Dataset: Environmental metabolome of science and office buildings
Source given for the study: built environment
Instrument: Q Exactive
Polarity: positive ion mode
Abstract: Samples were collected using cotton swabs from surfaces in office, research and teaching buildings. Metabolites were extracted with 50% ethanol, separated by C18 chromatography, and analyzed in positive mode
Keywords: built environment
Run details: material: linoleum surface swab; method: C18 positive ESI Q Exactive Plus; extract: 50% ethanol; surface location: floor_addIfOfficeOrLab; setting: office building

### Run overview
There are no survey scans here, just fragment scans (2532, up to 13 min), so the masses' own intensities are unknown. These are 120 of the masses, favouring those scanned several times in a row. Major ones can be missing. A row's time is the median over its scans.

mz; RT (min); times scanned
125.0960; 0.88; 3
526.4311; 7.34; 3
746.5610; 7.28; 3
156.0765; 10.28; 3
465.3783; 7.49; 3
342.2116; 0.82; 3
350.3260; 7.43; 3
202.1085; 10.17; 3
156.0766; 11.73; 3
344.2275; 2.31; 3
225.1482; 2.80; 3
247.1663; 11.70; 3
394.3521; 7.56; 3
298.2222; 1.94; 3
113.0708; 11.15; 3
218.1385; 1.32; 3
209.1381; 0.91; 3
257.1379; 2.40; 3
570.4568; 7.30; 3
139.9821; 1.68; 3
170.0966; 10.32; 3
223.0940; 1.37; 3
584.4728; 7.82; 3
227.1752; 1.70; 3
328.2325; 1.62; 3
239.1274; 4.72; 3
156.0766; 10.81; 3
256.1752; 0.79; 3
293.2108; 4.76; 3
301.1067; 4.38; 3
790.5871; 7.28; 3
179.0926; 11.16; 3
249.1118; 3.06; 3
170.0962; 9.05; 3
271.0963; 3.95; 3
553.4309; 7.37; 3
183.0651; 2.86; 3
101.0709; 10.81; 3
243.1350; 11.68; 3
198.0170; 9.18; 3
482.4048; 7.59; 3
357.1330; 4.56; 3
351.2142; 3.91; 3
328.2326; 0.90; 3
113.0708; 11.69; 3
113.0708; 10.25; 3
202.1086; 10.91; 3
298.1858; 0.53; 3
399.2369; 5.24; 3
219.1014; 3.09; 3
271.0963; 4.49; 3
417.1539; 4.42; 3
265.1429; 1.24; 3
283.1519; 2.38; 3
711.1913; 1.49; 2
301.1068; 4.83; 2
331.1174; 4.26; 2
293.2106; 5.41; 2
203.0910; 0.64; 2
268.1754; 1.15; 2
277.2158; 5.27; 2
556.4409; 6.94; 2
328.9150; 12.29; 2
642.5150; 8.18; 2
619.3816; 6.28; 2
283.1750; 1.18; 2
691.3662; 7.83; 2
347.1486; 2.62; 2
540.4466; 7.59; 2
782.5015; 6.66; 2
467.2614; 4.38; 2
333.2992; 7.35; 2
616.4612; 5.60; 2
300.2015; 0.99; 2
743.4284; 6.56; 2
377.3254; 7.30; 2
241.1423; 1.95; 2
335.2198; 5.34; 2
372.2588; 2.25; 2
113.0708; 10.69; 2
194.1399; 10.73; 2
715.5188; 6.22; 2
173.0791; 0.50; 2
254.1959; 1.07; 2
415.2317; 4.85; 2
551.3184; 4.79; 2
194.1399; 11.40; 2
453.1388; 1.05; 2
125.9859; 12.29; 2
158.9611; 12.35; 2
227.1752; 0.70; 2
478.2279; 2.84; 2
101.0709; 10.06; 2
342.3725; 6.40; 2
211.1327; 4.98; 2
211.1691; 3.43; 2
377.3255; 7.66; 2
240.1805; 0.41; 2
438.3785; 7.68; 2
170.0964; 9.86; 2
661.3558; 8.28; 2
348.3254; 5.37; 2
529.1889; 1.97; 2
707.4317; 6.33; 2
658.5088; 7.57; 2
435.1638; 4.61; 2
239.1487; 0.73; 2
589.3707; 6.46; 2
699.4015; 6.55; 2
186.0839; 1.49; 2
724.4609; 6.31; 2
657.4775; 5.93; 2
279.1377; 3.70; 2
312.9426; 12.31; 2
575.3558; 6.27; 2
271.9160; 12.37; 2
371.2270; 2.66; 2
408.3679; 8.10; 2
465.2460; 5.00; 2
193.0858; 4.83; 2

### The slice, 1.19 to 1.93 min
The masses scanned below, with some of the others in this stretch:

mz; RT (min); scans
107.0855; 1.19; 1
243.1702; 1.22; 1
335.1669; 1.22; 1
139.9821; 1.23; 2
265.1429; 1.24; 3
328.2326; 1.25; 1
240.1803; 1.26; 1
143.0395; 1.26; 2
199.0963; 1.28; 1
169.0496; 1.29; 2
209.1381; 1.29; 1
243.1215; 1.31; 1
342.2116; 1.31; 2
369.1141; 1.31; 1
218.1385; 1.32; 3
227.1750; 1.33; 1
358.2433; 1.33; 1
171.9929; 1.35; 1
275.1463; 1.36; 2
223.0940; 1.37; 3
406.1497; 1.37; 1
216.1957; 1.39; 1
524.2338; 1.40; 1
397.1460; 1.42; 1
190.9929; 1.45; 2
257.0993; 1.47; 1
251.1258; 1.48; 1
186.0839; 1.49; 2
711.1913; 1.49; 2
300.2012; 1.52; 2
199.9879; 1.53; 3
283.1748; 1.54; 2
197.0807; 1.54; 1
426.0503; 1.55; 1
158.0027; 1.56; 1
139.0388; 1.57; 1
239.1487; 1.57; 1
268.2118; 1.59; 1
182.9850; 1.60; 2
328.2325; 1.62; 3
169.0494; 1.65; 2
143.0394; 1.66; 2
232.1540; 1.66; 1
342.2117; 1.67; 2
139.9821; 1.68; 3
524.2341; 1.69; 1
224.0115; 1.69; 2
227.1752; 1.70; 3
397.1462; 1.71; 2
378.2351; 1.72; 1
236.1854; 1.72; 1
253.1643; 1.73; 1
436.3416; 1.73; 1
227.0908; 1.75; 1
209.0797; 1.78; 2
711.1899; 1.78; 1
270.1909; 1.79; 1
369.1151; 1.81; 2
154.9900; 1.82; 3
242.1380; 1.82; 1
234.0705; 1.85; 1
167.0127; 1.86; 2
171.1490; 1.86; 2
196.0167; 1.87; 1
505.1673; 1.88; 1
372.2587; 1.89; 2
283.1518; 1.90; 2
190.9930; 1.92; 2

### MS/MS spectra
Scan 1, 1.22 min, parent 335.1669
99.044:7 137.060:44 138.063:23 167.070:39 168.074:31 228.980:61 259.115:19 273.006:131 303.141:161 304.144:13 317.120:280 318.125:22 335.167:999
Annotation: Losses from the precursor: CH4O to 303.141. Low-mass fragments fit 167.070 C9H11O3+, 137.060 C8H9O2+.

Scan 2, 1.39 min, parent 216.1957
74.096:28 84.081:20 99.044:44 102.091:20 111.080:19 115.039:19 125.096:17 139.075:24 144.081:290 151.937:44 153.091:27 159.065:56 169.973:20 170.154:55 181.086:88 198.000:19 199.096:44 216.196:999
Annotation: Losses from the precursor: C2H6O to 170.154. Low-mass fragments fit 170.154 C10H20NO+, 102.091 C5H12NO+, 84.081 C5H10N+, 74.096 C4H12N+.

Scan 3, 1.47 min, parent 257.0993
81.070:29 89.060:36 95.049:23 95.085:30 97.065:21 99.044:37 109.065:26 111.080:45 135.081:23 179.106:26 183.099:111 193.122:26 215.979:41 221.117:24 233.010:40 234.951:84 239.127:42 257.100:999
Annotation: Likely formula C10H18O6 ([M+Na]+, ion C10H18NaO6+). This ion alone may not settle the call. Confidence 0.80.
Peaks:
81.070 C6H9+
89.060 C4H9O2+
95.049 C6H7O+
95.085 C7H11+
97.065 C6H9O+
99.044 C5H7O2+
109.065 C7H9O+
111.080 C7H11O+
135.081 C9H11O+
183.099 C8H16NaO3+ (C2H2O3 lost)
257.100 precursor

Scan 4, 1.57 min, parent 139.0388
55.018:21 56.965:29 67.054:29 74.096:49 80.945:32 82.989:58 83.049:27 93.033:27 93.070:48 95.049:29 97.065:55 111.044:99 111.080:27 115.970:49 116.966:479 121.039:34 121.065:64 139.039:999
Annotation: Composition C7H7O3+; not identified further.

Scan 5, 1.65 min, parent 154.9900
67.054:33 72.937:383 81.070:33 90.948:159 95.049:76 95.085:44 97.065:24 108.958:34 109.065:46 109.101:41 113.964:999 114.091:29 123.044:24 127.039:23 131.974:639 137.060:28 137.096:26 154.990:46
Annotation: Likely inorganic or metal-containing ion. Confidence 0.80.

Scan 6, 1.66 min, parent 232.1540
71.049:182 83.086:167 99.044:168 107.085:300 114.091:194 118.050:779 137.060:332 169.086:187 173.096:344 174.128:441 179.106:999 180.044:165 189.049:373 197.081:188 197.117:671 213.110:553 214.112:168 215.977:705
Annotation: Best ion formula, uncertain: C11H22NO4+. Confidence 0.74.
Peaks:
71.049 C4H7O+
83.086 C6H11+
99.044 C5H7O2+
107.085 C8H11+
114.091 C6H12NO+
118.050 C4H8NO3+
137.060 C8H9O2+
169.086 C9H13O3+
179.106 C11H15O2+ (2 H2O + NH3 lost)
197.117 C11H17O3+ (H2O + NH3 lost)

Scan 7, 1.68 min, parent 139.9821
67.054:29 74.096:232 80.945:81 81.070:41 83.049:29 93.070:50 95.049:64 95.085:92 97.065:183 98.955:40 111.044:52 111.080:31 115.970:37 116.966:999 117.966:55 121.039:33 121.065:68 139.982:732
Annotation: Unassigned.

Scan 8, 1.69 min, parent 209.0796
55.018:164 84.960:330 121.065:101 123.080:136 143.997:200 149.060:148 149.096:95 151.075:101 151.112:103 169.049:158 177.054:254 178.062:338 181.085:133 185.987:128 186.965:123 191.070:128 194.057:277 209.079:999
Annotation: Losses from the precursor: CO to 181.085, CH4O to 177.054, C2H4O2 to 149.060, C3H2O3 to 123.080. Low-mass fragments fit 169.049 C8H9O4+, 151.075 C9H11O2+, 149.096 C10H13O+, 123.080 C8H11O+, 121.065 C8H9O+, 55.018 C3H3O+.

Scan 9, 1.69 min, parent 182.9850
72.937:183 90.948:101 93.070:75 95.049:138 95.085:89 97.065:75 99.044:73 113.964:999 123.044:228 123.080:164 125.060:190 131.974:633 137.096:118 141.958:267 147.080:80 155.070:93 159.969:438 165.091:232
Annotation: Likely iron adduct ion: FeC5H7N2O2+. This scan alone may not settle the call. Confidence 0.92.

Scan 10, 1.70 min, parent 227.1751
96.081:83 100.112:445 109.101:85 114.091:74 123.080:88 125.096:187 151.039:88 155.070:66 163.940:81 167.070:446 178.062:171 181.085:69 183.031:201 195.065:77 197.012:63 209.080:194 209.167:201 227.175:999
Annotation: Best ion formula, uncertain: C12H23N2O2+.

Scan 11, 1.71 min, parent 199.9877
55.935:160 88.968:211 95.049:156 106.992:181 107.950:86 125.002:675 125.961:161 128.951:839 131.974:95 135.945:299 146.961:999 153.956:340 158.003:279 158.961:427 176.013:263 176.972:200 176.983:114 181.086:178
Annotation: Likely iron adduct ion: FeC5H8N2O3+. Confidence 0.95.

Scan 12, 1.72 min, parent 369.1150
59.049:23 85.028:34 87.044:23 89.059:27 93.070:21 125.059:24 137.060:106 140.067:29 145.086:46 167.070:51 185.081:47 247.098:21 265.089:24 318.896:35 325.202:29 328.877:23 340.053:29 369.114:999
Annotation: Best ion formula, uncertain: C15H22NaO9+. Confidence 0.61.
Peaks:
59.049 C3H7O+
85.028 C4H5O2+
87.044 C4H7O2+
89.059 C4H9O2+
93.070 C7H9+
125.059 C7H9O2+
137.060 C8H9O2+
145.086 C7H13O3+
167.070 C9H11O3+
185.081 C9H13O4+
265.089 C8H18NaO8+
369.114 precursor
Ranked candidates for C15H22O9 [M+Na]+:
Deutzioside, CC1=COC(OC2OC(CO)C(O)C(O)C2O)C2C3OC3C(O)C12, p=0.11
other, p=0.89

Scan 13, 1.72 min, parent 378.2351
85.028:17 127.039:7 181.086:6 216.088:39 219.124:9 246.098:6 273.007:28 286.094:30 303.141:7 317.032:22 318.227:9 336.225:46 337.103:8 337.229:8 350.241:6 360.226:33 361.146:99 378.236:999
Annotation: Best ion formula, uncertain: C18H33N3NaO4+. This scan alone may not settle the call.

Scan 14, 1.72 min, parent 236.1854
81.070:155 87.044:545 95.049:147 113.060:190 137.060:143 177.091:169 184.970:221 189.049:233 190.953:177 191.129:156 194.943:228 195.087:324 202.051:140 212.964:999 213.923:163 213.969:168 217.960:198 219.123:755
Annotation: Losses from the precursor: C2H7N to 191.129.

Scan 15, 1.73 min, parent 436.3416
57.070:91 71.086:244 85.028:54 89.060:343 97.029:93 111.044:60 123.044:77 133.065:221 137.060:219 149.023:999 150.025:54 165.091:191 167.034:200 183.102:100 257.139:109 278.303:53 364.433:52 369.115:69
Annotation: Composition C26H46NO4+; not identified further. Confidence 0.97. Likely class: Benzene and substituted derivatives. This scan alone may not settle the call.
Peaks:
57.070 C4H9+
71.086 C5H11+
85.028 C4H5O2+
97.029 C5H5O2+
111.044 C6H7O2+
123.044 C7H7O2+
133.065 C9H9O+
137.060 C8H9O2+
149.023 C8H5O3+
165.091 C10H13O2+
167.034 C8H7O4+
183.102 C10H15O3+

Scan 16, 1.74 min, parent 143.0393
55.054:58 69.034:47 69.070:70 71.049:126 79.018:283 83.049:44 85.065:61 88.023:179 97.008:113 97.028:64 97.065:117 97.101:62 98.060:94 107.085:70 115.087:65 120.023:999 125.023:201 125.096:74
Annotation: Low-mass fragments fit 98.060 C5H8NO+, 97.065 C6H9O+, 71.049 C4H7O+, 69.070 C5H9+.

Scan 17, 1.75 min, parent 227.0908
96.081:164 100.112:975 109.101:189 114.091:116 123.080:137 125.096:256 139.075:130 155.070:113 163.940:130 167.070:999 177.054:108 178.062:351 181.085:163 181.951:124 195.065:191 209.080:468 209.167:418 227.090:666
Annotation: Likely formula C11H14O5 ([M+H]+, ion C11H15O5+). Confidence 0.76.
Peaks:
109.101 C8H13+
123.080 C8H11O+
125.096 C8H13O+
139.075 C8H11O2+ (C3H4O3 lost)
155.070 C8H11O3+ (C3H4O2 lost)
167.070 C9H11O3+ (C2H4O2 lost)
177.054 C10H9O3+
178.062 C10H10O3+•
181.085 C10H13O3+ (CH2O2 lost)
195.065 C10H11O4+ (CH4O lost)
209.080 C11H13O4+ (H2O lost)
227.090 precursor

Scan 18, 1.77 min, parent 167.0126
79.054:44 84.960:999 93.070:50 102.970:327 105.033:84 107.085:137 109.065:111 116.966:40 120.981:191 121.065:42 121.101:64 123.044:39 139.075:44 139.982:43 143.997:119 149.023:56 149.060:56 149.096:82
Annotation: Likely inorganic or metal-containing ion. This scan alone may not settle the call. Confidence 0.78.

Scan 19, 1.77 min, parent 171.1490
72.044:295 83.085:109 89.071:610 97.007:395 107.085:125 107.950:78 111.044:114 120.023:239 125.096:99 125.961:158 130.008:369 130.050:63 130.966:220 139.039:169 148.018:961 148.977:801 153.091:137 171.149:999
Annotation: Best ion formula, uncertain: C9H19N2O+. This scan alone may not settle the call. Some main peaks are unassigned, so the spectrum may be mixed.

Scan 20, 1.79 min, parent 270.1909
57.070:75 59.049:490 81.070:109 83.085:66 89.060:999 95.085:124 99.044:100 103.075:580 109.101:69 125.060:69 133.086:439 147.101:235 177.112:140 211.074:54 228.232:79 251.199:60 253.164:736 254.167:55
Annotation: Likely 2,5,8,11,14-Pentaoxahexadecan-16-ol, COCCOCCOCCOCCOCCO (C11H24O6, [M+NH4]+). Confidence 0.86. Likely class: Organooxygen compounds.
Peaks:
57.070 C4H9+
59.049 C3H7O+
81.070 C6H9+
83.085 C6H11+
89.060 C4H9O2+
95.085 C7H11+
99.044 C5H7O2+
103.075 C5H11O2+
109.101 C8H13+
125.060 C7H9O2+
133.086 C6H13O3+
147.101 C7H15O3+
177.112 C8H17O4+
253.164 C11H25O6+ (NH3 lost)
Ranked candidates for C11H24O6 [M+NH4]+:
2,5,8,11,14-Pentaoxahexadecan-16-ol, COCCOCCOCCOCCOCCO, p=0.86
other, p=0.14

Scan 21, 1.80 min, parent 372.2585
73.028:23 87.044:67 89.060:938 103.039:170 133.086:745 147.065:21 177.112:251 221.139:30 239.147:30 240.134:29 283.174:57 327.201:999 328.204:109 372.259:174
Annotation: Likely formula C16H34O8 ([M+NH4]+, ion C16H38NO8+). Confidence 0.87. Likely class: Organooxygen compounds.
Peaks:
87.044 C4H7O2+
89.060 C4H9O2+
103.039 C4H7O3+
133.086 C6H13O3+
177.112 C8H17O4+
283.174 C12H27O7+ (C4H11NO lost)
327.201 C14H31O8+ (C2H7N lost)
372.259 precursor

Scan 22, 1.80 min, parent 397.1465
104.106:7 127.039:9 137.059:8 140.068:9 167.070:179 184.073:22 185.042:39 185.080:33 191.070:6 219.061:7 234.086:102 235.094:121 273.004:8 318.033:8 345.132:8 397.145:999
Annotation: Tentatively Dihydrosyringin, COc1cc(CCCO)cc(OC)c1OC1OC(CO)C(O)C(O)C1O or a related isomer (C17H26O9, [M+Na]+). Confidence 0.51.
Peaks:
127.039 C6H7O3+
137.059 C8H9O2+
167.070 C9H11O3+
185.042 C6H10NaO5+
185.080 C9H13O4+
234.086 C11H15NaO4+•
235.094 C11H16NaO4+
397.145 precursor
Ranked candidates for C17H26O9 [M+Na]+:
Dihydrosyringin, COc1cc(CCCO)cc(OC)c1OC1OC(CO)C(O)C(O)C1O, p=0.41
other, p=0.59

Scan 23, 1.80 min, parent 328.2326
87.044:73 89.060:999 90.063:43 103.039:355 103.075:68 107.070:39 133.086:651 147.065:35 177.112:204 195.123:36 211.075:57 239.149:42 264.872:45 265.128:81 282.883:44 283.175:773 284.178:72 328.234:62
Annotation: [M+NH4]+ of C14H30O7; best candidate, uncertain: CCOCCOCCOCCOCCOCCOCCO. Confidence 0.60. Likely class: Organooxygen compounds.
Peaks:
87.044 C4H7O2+
89.060 C4H9O2+
103.039 C4H7O3+
103.075 C5H11O2+
133.086 C6H13O3+
177.112 C8H17O4+
239.149 C10H23O6+ (C4H11NO lost)
283.175 C12H27O7+ (C2H7N lost)
328.234 precursor
Ranked candidates for C14H30O7 [M+NH4]+:
CCOCCOCCOCCOCCOCCOCCO, p=0.60
other, p=0.40

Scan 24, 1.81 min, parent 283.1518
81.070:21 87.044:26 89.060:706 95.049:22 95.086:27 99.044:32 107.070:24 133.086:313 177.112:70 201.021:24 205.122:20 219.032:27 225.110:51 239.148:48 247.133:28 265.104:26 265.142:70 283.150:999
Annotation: Low-mass fragments fit 133.086 C6H13O3+, 89.060 C4H9O2+. Often a marker: 133.086 (polyethylene glycol unit), 89.060 (polyethylene glycol unit); isomers are possible. Ranked ion formulas (unconfirmed): C13H24NaO5+, score 0.14.

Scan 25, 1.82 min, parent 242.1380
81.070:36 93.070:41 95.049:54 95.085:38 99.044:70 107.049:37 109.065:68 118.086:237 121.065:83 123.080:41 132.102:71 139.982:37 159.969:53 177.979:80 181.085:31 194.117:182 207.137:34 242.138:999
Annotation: Likely formula C12H19NO4 ([M+H]+, ion C12H20NO4+). Confidence 0.77.
Peaks:
81.070 C6H9+
93.070 C7H9+
95.049 C6H7O+
95.085 C7H11+
99.044 C5H7O2+
107.049 C7H7O+
109.065 C7H9O+
118.086 C5H12NO2+
121.065 C8H9O+
123.080 C8H11O+
132.102 C6H14NO2+
181.085 C10H13O3+ (C2H7NO lost)
194.117 C11H16NO2+ (CH4O2 lost)
242.138 precursor

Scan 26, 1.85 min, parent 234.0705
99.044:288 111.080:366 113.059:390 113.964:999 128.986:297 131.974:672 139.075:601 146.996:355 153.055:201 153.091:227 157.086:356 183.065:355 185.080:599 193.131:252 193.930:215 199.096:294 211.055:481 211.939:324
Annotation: No confident match or formula.

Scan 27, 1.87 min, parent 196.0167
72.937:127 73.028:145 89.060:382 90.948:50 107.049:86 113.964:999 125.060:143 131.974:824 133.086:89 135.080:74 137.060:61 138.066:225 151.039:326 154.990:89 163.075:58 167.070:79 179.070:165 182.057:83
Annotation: Likely iron adduct ion: FeC6H10N3O+. Confidence 0.52.

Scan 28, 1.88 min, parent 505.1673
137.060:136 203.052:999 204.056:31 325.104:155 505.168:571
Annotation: Tentatively Hovetrichoside A, COc1cc(C(CO)C(OC2OC(CO)C(O)C(O)C2O)c2ccc(O)c(OC)c2)ccc1O or a related isomer (C23H30O11, [M+Na]+). Confidence 0.61. Likely class: Stilbenes.
Peaks:
137.060 C8H9O2+
203.052 C6H12NaO6+
325.104 C17H18NaO5+
505.168 precursor

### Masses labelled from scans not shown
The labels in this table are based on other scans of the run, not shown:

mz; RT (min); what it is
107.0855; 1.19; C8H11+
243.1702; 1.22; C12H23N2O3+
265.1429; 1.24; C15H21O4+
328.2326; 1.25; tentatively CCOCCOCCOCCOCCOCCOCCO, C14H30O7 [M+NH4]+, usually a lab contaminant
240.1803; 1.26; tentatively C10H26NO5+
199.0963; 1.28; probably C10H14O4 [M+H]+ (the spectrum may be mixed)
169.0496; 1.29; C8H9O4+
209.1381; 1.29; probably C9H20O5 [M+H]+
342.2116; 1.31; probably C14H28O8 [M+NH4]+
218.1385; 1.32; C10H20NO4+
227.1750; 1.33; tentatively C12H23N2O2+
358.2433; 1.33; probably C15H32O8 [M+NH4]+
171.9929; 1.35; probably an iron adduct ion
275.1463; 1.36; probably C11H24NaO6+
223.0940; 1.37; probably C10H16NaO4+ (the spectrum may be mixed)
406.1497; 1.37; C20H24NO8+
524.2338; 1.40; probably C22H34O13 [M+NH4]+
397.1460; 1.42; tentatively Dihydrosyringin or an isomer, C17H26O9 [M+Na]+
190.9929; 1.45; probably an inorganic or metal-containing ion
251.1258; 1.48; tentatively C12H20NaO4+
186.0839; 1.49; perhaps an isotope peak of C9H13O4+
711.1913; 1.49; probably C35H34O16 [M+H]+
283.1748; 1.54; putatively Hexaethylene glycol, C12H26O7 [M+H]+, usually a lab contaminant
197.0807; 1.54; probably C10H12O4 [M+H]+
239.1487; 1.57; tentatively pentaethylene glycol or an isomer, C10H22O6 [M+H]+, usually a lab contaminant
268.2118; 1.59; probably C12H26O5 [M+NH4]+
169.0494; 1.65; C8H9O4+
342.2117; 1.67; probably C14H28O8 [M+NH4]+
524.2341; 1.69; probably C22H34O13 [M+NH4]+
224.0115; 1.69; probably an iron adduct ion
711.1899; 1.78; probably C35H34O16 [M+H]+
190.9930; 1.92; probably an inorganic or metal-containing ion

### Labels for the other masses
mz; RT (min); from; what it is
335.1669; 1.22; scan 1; unknown
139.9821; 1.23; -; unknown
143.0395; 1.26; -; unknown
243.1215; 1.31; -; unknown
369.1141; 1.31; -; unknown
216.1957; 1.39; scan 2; unknown
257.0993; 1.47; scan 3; probably C10H18O6 [M+Na]+
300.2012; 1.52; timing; probably [M+NH4]+ of the molecule that gives 283.1748 (putatively Hexaethylene glycol), usually a lab contaminant
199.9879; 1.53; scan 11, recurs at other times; probably an iron adduct ion (perhaps background, or a peak's tail)
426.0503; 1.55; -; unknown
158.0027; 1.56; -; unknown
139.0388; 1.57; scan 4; probably C7H7O3+
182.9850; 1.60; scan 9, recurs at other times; probably an iron adduct ion (perhaps background, or a peak's tail)
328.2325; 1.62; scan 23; tentatively CCOCCOCCOCCOCCOCCOCCO, C14H30O7 [M+NH4]+, usually a lab contaminant
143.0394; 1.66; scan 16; unknown
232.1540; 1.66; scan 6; tentatively C11H22NO4+
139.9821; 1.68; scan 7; unknown
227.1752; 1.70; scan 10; tentatively C12H23N2O2+
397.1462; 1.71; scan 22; tentatively Dihydrosyringin or an isomer, C17H26O9 [M+Na]+
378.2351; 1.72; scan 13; tentatively C18H33N3NaO4+
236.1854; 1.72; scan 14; unknown
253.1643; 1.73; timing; probably [M+H]+ of the molecule that gives 270.1909 (likely 2,5,8,11,14-Pentaoxahexadecan-16-ol), usually a lab contaminant
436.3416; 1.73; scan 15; probably C26H46NO4+
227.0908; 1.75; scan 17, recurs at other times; probably C11H14O5 [M+H]+ (perhaps background, or a peak's tail)
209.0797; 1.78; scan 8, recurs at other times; unknown (perhaps background, or a peak's tail)
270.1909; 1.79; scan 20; likely 2,5,8,11,14-Pentaoxahexadecan-16-ol, C11H24O6 [M+NH4]+, usually a lab contaminant
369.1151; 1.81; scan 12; tentatively C15H22NaO9+
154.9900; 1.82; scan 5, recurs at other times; probably an inorganic or metal-containing ion (perhaps background, or a peak's tail)
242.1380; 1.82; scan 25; probably C12H19NO4 [M+H]+
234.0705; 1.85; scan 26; unknown
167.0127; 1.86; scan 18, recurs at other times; probably an inorganic or metal-containing ion (perhaps background, or a peak's tail)
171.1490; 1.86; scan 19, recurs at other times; tentatively C9H19N2O+ (the spectrum may be mixed) (perhaps background, or a peak's tail)
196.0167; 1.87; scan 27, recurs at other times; probably an iron adduct ion (perhaps background, or a peak's tail)
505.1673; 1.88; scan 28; tentatively Hovetrichoside A or an isomer, C23H30O11 [M+Na]+
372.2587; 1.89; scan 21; probably C16H34O8 [M+NH4]+
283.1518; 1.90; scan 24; unknown

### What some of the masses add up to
- At 1.54 min, 2 masses probably come from one molecule, putatively Hexaethylene glycol (C12H26O7), usually a lab contaminant: 283.1748 [M+H]+ and 300.2012 [M+NH4]+.
- At 1.79 min, 2 masses probably come from one molecule, likely 2,5,8,11,14-Pentaoxahexadecan-16-ol (C11H24O6), usually a lab contaminant: 270.1909 [M+NH4]+ and 253.1643 [M+H]+.